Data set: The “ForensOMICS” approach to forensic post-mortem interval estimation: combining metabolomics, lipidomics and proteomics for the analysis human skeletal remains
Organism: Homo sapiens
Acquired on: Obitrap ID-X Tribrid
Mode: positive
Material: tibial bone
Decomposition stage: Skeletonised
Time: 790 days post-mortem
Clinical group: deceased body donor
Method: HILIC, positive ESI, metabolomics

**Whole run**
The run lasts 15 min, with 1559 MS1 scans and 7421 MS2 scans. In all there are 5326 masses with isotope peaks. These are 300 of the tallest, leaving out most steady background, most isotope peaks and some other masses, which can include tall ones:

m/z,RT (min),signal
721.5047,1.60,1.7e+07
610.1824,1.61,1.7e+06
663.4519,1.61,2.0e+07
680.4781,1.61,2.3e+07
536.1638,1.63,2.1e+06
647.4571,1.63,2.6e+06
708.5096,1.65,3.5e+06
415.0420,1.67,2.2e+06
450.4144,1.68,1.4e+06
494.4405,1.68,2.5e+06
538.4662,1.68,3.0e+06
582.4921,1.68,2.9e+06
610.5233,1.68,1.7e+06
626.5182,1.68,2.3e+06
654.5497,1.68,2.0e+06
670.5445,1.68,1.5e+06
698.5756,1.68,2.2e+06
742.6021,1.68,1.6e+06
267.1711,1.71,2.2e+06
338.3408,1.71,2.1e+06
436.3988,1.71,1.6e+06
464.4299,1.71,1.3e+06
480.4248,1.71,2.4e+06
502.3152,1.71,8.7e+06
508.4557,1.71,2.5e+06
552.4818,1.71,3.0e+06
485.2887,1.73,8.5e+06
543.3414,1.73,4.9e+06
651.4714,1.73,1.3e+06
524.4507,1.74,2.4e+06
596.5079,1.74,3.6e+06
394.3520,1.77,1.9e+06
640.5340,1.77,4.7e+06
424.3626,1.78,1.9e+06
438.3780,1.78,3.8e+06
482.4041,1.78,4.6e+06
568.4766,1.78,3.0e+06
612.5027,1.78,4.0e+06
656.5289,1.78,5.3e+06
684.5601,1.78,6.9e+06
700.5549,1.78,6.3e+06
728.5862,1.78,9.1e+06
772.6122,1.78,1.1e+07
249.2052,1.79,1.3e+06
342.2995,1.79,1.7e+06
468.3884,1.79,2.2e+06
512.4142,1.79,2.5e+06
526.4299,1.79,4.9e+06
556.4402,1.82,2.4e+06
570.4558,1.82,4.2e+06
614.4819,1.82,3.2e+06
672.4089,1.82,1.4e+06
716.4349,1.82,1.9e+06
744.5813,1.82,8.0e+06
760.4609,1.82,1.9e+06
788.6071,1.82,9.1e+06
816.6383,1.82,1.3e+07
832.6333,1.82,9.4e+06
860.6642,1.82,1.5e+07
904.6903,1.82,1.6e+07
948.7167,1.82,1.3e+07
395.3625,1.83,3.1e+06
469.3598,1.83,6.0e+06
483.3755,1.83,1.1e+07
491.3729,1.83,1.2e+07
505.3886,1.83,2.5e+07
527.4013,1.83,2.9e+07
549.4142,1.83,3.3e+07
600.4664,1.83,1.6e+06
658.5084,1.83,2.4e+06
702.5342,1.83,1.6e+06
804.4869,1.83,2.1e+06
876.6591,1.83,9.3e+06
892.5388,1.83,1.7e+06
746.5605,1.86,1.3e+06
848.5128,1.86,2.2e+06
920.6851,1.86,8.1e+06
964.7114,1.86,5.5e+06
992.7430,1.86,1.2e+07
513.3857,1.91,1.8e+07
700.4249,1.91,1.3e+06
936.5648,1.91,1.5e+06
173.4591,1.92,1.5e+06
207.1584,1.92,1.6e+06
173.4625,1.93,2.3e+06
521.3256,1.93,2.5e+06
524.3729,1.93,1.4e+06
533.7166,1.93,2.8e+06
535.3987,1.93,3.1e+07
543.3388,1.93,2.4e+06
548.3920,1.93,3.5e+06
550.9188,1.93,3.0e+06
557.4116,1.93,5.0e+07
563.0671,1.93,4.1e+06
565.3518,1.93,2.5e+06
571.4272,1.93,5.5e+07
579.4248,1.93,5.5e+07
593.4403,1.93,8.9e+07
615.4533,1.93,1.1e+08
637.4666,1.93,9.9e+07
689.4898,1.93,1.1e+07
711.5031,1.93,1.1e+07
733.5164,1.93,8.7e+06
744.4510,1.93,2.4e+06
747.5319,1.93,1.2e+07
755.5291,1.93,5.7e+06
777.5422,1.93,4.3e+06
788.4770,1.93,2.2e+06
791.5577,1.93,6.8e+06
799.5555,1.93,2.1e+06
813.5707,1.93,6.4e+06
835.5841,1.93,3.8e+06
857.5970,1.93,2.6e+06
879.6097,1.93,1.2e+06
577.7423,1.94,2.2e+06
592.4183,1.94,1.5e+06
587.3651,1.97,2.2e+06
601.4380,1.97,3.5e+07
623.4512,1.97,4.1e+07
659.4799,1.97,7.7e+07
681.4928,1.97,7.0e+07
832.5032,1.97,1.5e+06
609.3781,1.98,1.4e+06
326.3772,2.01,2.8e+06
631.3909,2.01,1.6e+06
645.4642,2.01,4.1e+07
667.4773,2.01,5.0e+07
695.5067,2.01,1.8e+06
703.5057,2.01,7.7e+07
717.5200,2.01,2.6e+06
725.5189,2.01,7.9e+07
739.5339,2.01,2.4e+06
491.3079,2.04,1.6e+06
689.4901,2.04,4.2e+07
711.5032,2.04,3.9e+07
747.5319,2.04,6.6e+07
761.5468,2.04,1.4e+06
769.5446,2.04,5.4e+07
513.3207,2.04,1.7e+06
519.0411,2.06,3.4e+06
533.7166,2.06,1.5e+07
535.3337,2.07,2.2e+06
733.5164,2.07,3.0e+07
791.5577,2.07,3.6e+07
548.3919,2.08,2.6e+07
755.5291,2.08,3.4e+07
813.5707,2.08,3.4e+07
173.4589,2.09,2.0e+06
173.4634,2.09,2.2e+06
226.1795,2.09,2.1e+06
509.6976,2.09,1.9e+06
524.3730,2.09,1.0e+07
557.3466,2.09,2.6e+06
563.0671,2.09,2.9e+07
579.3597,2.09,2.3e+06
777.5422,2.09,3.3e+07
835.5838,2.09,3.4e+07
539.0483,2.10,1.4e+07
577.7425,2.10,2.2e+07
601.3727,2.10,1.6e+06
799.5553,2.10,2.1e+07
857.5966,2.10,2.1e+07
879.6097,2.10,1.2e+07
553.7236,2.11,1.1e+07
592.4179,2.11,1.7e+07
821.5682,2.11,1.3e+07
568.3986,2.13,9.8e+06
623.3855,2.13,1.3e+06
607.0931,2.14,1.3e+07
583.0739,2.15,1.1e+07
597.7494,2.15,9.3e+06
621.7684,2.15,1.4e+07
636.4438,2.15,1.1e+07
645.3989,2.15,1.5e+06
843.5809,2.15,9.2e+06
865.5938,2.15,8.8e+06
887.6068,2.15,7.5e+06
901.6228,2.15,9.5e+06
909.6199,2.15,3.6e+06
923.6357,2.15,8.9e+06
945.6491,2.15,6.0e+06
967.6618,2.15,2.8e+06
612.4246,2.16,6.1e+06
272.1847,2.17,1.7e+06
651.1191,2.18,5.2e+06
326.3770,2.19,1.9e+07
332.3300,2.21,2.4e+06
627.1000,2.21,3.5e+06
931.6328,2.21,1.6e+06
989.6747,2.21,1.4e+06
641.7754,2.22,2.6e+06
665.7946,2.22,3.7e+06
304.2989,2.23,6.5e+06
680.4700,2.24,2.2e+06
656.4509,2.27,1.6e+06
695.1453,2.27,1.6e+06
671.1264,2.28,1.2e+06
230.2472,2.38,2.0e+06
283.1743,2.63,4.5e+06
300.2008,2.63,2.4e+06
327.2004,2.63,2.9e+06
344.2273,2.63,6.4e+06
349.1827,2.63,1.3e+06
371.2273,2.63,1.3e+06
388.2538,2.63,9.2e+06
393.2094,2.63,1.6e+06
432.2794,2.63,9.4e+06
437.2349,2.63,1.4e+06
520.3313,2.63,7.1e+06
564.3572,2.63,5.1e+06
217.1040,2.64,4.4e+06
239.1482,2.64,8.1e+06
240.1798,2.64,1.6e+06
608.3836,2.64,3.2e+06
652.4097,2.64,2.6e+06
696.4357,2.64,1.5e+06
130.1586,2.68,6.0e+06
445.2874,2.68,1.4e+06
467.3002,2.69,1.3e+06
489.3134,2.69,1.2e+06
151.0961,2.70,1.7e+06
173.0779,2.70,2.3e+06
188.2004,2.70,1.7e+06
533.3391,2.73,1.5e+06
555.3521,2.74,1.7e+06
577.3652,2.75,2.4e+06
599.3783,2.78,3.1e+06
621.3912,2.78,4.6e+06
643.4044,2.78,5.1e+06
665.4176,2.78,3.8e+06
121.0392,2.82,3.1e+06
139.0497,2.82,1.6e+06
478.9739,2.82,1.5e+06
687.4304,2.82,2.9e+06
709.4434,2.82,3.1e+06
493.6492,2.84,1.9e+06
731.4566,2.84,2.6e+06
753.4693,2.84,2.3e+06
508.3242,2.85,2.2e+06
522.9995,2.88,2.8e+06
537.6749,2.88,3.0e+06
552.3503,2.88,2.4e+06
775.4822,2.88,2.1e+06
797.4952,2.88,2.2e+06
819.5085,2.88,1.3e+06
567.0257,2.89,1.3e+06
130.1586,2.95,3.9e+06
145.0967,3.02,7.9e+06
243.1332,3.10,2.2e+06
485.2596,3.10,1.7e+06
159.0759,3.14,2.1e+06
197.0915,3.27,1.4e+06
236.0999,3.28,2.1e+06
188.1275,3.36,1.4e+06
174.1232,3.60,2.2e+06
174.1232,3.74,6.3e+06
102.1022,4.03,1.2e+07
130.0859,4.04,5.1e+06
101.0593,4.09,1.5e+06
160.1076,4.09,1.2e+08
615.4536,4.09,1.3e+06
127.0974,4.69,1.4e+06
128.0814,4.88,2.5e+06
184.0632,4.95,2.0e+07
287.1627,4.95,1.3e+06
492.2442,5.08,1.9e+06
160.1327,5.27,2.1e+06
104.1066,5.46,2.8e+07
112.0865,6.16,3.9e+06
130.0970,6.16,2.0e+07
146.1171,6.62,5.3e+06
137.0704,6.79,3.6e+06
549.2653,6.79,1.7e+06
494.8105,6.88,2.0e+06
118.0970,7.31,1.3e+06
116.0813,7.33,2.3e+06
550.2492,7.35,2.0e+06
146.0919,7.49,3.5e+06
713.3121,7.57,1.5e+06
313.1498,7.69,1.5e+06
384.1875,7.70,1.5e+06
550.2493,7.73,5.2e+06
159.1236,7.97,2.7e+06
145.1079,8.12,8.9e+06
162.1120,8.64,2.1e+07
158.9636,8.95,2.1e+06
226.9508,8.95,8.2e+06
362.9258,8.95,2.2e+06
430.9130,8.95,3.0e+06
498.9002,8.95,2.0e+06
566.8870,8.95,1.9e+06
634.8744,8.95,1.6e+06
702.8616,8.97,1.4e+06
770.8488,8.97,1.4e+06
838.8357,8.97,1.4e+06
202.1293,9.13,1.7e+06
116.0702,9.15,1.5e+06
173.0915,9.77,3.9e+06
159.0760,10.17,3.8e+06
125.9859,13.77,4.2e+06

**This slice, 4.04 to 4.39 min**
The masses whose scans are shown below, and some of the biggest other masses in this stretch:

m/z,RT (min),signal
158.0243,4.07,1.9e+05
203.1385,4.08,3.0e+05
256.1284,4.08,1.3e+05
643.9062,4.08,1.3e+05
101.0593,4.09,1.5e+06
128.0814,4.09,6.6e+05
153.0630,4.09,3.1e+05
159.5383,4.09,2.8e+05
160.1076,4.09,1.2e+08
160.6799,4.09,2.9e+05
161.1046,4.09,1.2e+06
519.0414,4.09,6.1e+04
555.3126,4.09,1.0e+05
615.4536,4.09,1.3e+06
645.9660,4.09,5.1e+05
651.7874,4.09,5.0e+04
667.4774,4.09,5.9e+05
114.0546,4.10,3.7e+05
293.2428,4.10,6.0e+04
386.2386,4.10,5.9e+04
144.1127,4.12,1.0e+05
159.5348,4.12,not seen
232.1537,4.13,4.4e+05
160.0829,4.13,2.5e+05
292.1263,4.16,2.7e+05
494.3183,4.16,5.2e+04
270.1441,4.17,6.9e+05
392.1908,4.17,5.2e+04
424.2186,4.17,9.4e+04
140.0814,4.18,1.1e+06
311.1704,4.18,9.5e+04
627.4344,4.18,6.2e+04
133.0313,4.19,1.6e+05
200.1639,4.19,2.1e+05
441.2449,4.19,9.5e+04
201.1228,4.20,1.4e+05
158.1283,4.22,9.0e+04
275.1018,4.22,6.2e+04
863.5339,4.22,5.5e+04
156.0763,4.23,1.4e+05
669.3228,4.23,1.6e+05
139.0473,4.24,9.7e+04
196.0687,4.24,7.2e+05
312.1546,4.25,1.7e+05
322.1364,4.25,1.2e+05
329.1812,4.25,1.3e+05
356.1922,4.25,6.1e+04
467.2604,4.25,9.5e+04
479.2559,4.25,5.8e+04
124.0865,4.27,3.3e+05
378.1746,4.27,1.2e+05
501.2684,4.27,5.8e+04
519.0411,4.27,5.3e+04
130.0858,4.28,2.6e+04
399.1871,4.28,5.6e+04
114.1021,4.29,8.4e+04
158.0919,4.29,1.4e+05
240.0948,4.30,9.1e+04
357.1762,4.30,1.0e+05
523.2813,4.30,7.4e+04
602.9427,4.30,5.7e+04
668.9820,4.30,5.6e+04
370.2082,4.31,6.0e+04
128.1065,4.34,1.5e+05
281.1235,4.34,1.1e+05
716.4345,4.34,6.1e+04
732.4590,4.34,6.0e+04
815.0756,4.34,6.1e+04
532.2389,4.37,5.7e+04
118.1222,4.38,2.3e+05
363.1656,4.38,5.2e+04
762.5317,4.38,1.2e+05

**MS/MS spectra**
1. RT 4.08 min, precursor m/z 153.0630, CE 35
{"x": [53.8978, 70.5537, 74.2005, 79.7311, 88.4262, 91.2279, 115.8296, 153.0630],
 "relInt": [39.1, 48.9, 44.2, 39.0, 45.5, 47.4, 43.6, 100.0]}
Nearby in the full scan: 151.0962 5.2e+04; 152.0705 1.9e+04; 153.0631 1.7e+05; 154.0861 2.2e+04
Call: The ion is C5H10N2NaO2+. Another ion of the same compound would help confirm this. Some main peaks are unassigned, so the spectrum may be mixed.

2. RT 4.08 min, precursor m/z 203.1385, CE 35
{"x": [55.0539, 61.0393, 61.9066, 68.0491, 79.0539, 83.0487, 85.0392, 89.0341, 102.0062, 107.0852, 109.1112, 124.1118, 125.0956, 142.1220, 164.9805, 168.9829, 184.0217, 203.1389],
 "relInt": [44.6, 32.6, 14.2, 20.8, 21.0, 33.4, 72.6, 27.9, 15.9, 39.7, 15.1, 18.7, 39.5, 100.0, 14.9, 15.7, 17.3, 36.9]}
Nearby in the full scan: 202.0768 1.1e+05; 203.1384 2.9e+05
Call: Likely formula C9H18N2O3 ([M+H]+, ion C9H19N2O3+). Estimated probability 0.87.
Peaks:
  55.0539 C4H7+
  68.0491 C4H6N+
  79.0539 C6H7+
  83.0487 C5H7O+
  85.0392 C3H5N2O+
  89.0341 C2H5N2O2+
  107.0852 C8H11+
  124.1118 C8H14N+ (loss of CH5NO3)
  125.0956 C8H13O+ (loss of CH6N2O2)
  142.1220 C8H16NO+ (loss of CH3NO2)
  203.1389 precursor

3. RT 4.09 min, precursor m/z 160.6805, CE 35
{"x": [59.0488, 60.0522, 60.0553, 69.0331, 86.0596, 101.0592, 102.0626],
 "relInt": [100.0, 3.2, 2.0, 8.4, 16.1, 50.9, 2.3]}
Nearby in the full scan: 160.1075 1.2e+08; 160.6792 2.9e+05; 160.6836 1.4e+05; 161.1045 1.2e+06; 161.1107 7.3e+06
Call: Not annotated. The spectrum may be mixed.

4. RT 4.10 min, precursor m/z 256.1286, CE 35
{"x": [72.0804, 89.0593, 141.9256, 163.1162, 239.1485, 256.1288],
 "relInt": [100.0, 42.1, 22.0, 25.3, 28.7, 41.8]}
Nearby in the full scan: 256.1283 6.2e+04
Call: Candidate ion formulas, none certain: C11H18N3O4+, score 0.15.

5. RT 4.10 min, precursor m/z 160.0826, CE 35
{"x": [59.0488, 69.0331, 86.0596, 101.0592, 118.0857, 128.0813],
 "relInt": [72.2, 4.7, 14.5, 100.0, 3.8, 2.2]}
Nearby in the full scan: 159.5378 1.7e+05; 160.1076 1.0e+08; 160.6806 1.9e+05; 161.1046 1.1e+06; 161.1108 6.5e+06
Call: Unknown. The spectrum may be mixed.

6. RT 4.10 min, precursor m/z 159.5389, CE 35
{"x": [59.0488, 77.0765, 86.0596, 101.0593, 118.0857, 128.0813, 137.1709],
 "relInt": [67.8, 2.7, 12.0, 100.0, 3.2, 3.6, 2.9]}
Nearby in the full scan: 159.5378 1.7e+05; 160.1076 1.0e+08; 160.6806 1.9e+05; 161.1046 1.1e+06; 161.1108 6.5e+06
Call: Not annotated. The spectrum may be mixed.

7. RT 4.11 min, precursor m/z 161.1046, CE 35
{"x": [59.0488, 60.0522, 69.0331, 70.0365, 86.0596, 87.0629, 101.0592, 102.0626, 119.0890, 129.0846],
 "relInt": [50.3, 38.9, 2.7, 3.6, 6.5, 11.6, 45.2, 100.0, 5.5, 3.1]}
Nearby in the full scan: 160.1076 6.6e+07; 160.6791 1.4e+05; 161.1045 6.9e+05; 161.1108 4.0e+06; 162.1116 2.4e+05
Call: No annotation. The spectrum may be mixed.

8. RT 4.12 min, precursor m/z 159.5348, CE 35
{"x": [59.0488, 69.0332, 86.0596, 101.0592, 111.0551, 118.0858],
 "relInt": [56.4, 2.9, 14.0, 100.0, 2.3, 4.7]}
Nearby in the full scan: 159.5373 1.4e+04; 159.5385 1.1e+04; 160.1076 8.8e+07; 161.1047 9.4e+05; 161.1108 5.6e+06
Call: No confident match or formula. The spectrum may be mixed.

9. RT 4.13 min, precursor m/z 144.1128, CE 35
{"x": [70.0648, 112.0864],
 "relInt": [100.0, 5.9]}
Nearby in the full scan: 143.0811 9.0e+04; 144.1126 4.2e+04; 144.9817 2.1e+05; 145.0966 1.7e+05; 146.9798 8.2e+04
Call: Likely formula C6H13N3O ([M+H]+, ion C6H14N3O+). Estimated probability 0.86.
Peaks:
  70.0648 C4H8N+ (loss of C2H6N2O)
  112.0864 C5H10N3+ (loss of CH4O)
Possible structures for C6H13N3O [M+H]+ (probability):
  2-methoxypyrrolidine-1-carboximidamide, COC1CCCN1C(=N)N, p=46%
  other, p=54%

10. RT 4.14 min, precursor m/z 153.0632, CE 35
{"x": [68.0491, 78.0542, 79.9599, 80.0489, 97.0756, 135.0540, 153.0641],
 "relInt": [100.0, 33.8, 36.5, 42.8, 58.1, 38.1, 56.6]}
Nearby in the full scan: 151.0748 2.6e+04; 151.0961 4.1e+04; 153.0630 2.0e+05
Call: Tentative composition C5H10N2NaO2+. Another ion of the same compound would help confirm this. Estimated probability 0.62.
Peaks:
  68.0491 C4H6N+ (loss of CH4NNaO2)
  78.0542 C2H8NO2+ (loss of C3H2NNa)
  80.0489 C5H6N+
  153.0641 precursor

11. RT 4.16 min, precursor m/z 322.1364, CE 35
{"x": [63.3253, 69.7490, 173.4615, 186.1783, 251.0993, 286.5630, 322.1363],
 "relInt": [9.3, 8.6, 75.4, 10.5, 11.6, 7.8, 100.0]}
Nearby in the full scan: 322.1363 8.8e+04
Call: The ion is C13H21N3NaO5+. This scan alone may not settle the call.

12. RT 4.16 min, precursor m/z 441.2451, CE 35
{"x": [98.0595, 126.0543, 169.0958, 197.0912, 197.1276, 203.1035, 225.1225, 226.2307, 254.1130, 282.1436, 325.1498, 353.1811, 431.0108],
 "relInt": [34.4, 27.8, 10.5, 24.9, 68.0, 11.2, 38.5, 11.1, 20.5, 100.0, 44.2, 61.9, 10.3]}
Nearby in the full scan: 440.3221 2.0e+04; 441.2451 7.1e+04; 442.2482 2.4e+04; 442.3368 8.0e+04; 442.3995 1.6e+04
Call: Unknown.

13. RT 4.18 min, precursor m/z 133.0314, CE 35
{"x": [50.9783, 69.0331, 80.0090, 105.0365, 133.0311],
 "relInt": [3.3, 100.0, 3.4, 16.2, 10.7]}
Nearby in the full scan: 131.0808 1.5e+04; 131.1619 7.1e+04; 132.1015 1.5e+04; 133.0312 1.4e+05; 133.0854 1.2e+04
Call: Likely formula C5H8O2S ([M+H]+, ion C5H9O2S+). Estimated probability 0.78.
Peaks:
  69.0331 C4H5O+ (loss of CH4OS)
  105.0365 C4H9OS+ (loss of CO)
  133.0311 precursor

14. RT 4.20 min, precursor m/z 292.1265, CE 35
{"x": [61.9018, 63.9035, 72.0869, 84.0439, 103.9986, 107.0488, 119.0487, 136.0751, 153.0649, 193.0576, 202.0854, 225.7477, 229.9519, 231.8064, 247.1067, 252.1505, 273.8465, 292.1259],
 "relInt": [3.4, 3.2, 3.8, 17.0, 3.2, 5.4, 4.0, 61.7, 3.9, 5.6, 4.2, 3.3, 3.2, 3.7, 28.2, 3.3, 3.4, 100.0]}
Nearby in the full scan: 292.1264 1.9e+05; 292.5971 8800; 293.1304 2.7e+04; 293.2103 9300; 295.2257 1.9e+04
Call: The ion is C12H19N3NaO4+. This scan alone may not settle the call. Estimated probability 0.93.
Peaks:
  84.0439 C4H6NO+
  107.0488 C7H7O+
  119.0487 C8H7O+
  136.0751 C8H10NO+
  153.0649 C7H9N2O2+
  193.0576 C7H10N2NaO3+ (loss of C5H9NO)
  202.0854 C12H12NO2+
  292.1259 precursor

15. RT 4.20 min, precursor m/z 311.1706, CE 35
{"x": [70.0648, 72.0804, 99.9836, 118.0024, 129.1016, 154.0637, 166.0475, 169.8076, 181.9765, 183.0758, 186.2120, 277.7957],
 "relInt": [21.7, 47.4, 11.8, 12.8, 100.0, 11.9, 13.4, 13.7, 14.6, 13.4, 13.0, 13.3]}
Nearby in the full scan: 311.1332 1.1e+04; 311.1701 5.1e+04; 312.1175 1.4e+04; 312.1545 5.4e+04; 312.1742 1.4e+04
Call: Likely formula C14H22N4O4 ([M+H]+, ion C14H23N4O4+). Estimated probability 0.86.
Peaks:
  70.0648 C4H8N+
  72.0804 C4H10N+
  129.1016 C6H13N2O+
  154.0637 C11H8N+
  166.0475 C6H6N4O2+•
  183.0758 C8H11N2O3+

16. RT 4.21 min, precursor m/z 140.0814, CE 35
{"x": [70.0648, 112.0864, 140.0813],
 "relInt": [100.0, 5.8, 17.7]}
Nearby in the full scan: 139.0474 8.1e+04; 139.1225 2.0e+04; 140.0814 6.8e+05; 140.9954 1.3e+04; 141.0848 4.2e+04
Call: Likely formula C6H9N3O ([M+H]+, ion C6H10N3O+). Estimated probability 0.71.
Peaks:
  70.0648 C4H8N+ (loss of C2H2N2O)
  112.0864 C5H10N3+ (loss of CO)
  140.0813 precursor

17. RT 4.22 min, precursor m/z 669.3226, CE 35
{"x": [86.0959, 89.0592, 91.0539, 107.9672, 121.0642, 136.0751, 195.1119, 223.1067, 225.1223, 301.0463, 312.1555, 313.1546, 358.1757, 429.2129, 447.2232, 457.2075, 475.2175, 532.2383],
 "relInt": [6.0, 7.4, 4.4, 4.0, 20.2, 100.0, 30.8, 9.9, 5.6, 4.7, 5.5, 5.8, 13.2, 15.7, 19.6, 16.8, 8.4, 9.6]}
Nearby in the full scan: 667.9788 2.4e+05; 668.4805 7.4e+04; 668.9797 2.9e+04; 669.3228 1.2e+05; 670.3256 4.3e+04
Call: Tentative composition C33H45N6O9+. Estimated probability 0.61.
Peaks:
  86.0959 C5H12N+
  91.0539 C7H7+
  121.0642 C8H9O+
  136.0751 C8H10NO+
  195.1119 C10H15N2O2+
  223.1067 C11H15N2O3+
  225.1223 C11H17N2O3+
  358.1757 C21H26O5+•
  532.2383 C25H34N5O8+
Possible structures for C33H44N6O9 [M+H]+ (probability):
  CC(C)CC(NC(=O)C1CCC(=O)N1)C(=O)NC(CO)C(=O)NC(Cc1ccc(O)cc1)C(=O)NCC(=O)NCCc1ccc(O)cc1 (in silico), p=15%
  other, p=85%

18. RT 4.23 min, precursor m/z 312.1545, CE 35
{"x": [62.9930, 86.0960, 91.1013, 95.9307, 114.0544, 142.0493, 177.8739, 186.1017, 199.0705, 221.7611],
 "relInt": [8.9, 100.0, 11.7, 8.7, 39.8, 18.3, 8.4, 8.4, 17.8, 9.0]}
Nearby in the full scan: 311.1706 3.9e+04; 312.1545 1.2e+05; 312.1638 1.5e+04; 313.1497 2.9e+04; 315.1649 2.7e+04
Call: Tentative composition C14H22N3O5+. Estimated probability 0.85.
Peaks:
  86.0960 C5H12N+
  114.0544 C5H8NO2+
  142.0493 C6H8NO3+
  186.1017 C11H12N3+
  199.0705 C8H11N2O4+

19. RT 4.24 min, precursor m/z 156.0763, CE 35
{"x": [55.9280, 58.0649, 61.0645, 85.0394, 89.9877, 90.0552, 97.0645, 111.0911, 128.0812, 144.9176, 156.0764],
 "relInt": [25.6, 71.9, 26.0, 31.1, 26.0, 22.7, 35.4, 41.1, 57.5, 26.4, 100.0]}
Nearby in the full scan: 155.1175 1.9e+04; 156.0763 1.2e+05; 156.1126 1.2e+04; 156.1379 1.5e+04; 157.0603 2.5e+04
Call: Tentative composition C6H10N3O2+. Estimated probability 0.78.
Peaks:
  58.0649 C3H8N+ (loss of C3H2N2O2)
  61.0645 C3H9O+ (loss of C3HN3O)
  85.0394 C3H5N2O+ (loss of C3H5NO)
  90.0552 C3H8NO2+ (loss of C3H2N2)
  128.0812 C5H10N3O+ (loss of CO)
  156.0764 precursor
Possible structures for C6H9N3O2 [M+H]+ (probability):
  1-hydroxy-5,6,7,8-tetrahydro-2H-imidazo[1,5-a]pyrazin-3-one, O=c1[nH]c(O)c2n1CCNC2, p=13%
  other, p=87%

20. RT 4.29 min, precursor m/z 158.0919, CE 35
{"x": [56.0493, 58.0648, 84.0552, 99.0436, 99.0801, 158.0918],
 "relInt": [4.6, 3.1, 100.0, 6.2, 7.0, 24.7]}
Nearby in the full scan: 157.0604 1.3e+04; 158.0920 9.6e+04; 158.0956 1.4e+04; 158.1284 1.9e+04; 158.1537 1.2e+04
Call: Likely formula C6H11N3O2 ([M+H]+, ion C6H12N3O2+). Estimated probability 0.89.
Peaks:
  56.0493 C3H6N+
  84.0552 C3H6N3+ (loss of C3H6O2)
  99.0436 C5H7O2+ (loss of CH5N3)
  158.0918 precursor

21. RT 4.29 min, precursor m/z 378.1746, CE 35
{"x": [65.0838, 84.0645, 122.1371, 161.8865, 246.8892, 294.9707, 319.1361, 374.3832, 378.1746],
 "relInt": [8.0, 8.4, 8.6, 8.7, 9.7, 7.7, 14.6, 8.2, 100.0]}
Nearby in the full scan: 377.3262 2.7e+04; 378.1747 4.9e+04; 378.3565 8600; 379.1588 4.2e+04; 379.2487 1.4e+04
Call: Tentative composition C16H28NO9+. This scan alone may not settle the call.

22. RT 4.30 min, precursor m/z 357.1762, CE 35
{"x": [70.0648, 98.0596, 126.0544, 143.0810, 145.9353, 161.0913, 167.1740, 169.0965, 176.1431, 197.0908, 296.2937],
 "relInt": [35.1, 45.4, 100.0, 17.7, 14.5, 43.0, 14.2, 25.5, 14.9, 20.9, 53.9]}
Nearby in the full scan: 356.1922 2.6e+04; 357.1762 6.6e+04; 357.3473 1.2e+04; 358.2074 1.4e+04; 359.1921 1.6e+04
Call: No annotation.

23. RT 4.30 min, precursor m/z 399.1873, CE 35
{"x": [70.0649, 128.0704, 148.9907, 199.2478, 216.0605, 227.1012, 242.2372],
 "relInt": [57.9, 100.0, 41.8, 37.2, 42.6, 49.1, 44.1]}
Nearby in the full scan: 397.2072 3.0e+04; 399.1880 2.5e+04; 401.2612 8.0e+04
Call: Likely formula C17H26N4O7 ([M+H]+, ion C17H27N4O7+). Estimated probability 0.77. Class: Polypeptides. This scan alone may not settle the call.
Peaks:
  70.0649 C4H8N+
  128.0704 C6H10NO2+
  216.0605 C7H10N3O5+
  227.1012 C10H15N2O4+

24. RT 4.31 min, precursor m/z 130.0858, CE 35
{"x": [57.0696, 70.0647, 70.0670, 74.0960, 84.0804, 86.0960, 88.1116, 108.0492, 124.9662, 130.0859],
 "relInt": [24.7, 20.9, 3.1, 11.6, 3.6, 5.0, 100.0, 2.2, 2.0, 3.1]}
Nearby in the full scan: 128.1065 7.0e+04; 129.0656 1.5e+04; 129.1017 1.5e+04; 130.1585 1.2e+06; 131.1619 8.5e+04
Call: The ion is C6H12NO2+.

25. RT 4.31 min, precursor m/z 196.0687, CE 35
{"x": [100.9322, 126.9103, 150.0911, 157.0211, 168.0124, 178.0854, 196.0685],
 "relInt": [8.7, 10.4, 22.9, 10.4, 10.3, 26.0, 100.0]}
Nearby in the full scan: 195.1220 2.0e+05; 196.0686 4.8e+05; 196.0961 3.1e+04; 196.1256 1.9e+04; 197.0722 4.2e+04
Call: The ion is C6H11N3NaO3+. Another ion of the same compound would help confirm this.

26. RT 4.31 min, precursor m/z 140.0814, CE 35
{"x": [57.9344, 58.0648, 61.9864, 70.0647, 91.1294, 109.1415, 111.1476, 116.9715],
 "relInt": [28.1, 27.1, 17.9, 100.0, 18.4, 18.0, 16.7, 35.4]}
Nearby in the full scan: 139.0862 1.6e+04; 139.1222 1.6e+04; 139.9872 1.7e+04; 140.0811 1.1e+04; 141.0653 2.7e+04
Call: The ion is C6H10N3O+. This scan alone may not settle the call. Some main peaks are unassigned, so the spectrum may be mixed. The spectrum may be mixed.

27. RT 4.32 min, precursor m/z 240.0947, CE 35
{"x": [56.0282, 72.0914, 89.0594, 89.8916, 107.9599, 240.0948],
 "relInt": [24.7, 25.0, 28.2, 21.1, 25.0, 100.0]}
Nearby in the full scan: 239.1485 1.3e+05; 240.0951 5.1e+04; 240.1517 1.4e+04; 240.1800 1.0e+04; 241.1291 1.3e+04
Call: Tentative composition C8H15N3NaO4+. Another ion of the same compound would help confirm this.

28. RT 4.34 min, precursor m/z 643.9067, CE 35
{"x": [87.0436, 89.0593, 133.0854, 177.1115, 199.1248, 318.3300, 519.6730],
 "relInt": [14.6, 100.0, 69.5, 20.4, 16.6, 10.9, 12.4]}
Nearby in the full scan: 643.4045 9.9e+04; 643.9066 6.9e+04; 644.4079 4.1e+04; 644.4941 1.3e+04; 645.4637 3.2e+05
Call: Unknown. The spectrum may be mixed.

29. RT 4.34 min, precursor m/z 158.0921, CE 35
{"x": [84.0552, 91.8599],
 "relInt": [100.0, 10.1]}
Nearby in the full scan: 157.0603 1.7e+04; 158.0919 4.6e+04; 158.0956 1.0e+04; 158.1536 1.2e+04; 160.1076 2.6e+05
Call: Likely formula C6H11N3O2 ([M+H]+, ion C6H12N3O2+). This scan alone may not settle the call. Estimated probability 0.83.
Peaks:
  84.0552 C3H6N3+ (loss of C3H6O2)

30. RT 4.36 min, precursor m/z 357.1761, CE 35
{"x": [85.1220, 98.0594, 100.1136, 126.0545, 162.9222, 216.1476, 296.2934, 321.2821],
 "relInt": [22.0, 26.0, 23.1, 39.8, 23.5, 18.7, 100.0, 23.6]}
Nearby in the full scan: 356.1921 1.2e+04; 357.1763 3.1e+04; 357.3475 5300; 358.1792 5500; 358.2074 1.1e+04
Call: Tentative composition C15H25N4O6+. Another ion of the same compound would help confirm this. Some main peaks are unassigned, so the spectrum may be mixed.

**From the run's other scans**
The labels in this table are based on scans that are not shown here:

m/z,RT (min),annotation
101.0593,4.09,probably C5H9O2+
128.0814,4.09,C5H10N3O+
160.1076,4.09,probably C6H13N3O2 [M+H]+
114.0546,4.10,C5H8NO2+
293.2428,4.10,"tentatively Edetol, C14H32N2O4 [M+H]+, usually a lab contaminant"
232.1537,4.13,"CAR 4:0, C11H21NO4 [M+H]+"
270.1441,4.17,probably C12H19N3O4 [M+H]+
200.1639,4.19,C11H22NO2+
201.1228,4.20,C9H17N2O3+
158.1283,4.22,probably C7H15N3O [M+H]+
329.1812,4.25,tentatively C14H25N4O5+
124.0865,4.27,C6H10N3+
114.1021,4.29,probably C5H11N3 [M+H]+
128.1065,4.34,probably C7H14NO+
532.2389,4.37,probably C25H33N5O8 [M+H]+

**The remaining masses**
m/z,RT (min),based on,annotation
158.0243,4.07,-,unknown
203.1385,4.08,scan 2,probably C9H18N2O3 [M+H]+
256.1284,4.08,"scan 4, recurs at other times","unknown (perhaps background, or a peak's tail)"
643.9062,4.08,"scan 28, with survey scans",probably an isotope peak of 643.4049
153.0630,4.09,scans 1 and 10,probably C5H10N2NaO2+ (the spectrum may be mixed)
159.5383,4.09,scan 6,unknown
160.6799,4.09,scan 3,unknown
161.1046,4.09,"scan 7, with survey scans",probably an isotope peak of 160.1076
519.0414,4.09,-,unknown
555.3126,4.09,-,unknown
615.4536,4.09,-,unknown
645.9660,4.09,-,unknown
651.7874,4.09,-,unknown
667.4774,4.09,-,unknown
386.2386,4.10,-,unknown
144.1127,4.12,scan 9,probably C6H13N3O [M+H]+
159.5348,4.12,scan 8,unknown
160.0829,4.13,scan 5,unknown
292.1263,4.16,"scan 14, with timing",probably [M+Na]+ of the molecule that gives 270.1441 (C12H19N3O4)
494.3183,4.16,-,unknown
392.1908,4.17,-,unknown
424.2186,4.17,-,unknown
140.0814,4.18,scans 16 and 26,probably C6H9N3O [M+H]+
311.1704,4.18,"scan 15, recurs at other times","probably C14H22N4O4 [M+H]+ (perhaps background, or a peak's tail)"
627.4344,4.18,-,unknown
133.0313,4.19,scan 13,probably C5H8O2S [M+H]+
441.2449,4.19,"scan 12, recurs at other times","unknown (perhaps background, or a peak's tail)"
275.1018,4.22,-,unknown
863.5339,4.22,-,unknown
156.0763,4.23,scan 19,tentatively C6H10N3O2+
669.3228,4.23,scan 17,tentatively C33H45N6O9+
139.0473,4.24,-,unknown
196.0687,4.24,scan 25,probably C6H11N3NaO3+
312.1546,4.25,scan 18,tentatively C14H22N3O5+
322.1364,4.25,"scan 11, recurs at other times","probably C13H21N3NaO5+ (perhaps background, or a peak's tail)"
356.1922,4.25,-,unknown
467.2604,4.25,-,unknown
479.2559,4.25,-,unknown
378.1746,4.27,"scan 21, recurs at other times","tentatively C16H28NO9+ (perhaps background, or a peak's tail)"
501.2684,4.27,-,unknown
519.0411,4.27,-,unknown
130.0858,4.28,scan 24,probably C6H12NO2+
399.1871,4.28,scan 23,probably C17H26N4O7 [M+H]+
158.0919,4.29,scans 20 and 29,probably C6H11N3O2 [M+H]+
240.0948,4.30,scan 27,tentatively C8H15N3NaO4+
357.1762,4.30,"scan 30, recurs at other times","tentatively C15H25N4O6+ (the spectrum may be mixed) (perhaps background, or a peak's tail)"
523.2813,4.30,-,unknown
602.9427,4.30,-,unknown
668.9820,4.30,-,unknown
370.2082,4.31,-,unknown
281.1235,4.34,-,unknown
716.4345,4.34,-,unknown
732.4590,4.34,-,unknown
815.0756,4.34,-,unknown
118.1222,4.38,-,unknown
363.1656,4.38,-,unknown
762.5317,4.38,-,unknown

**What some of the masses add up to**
- At 4.17 min, 2 masses probably come from one molecule, C12H19N3O4: 270.1441 [M+H]+ and 292.1263 [M+Na]+.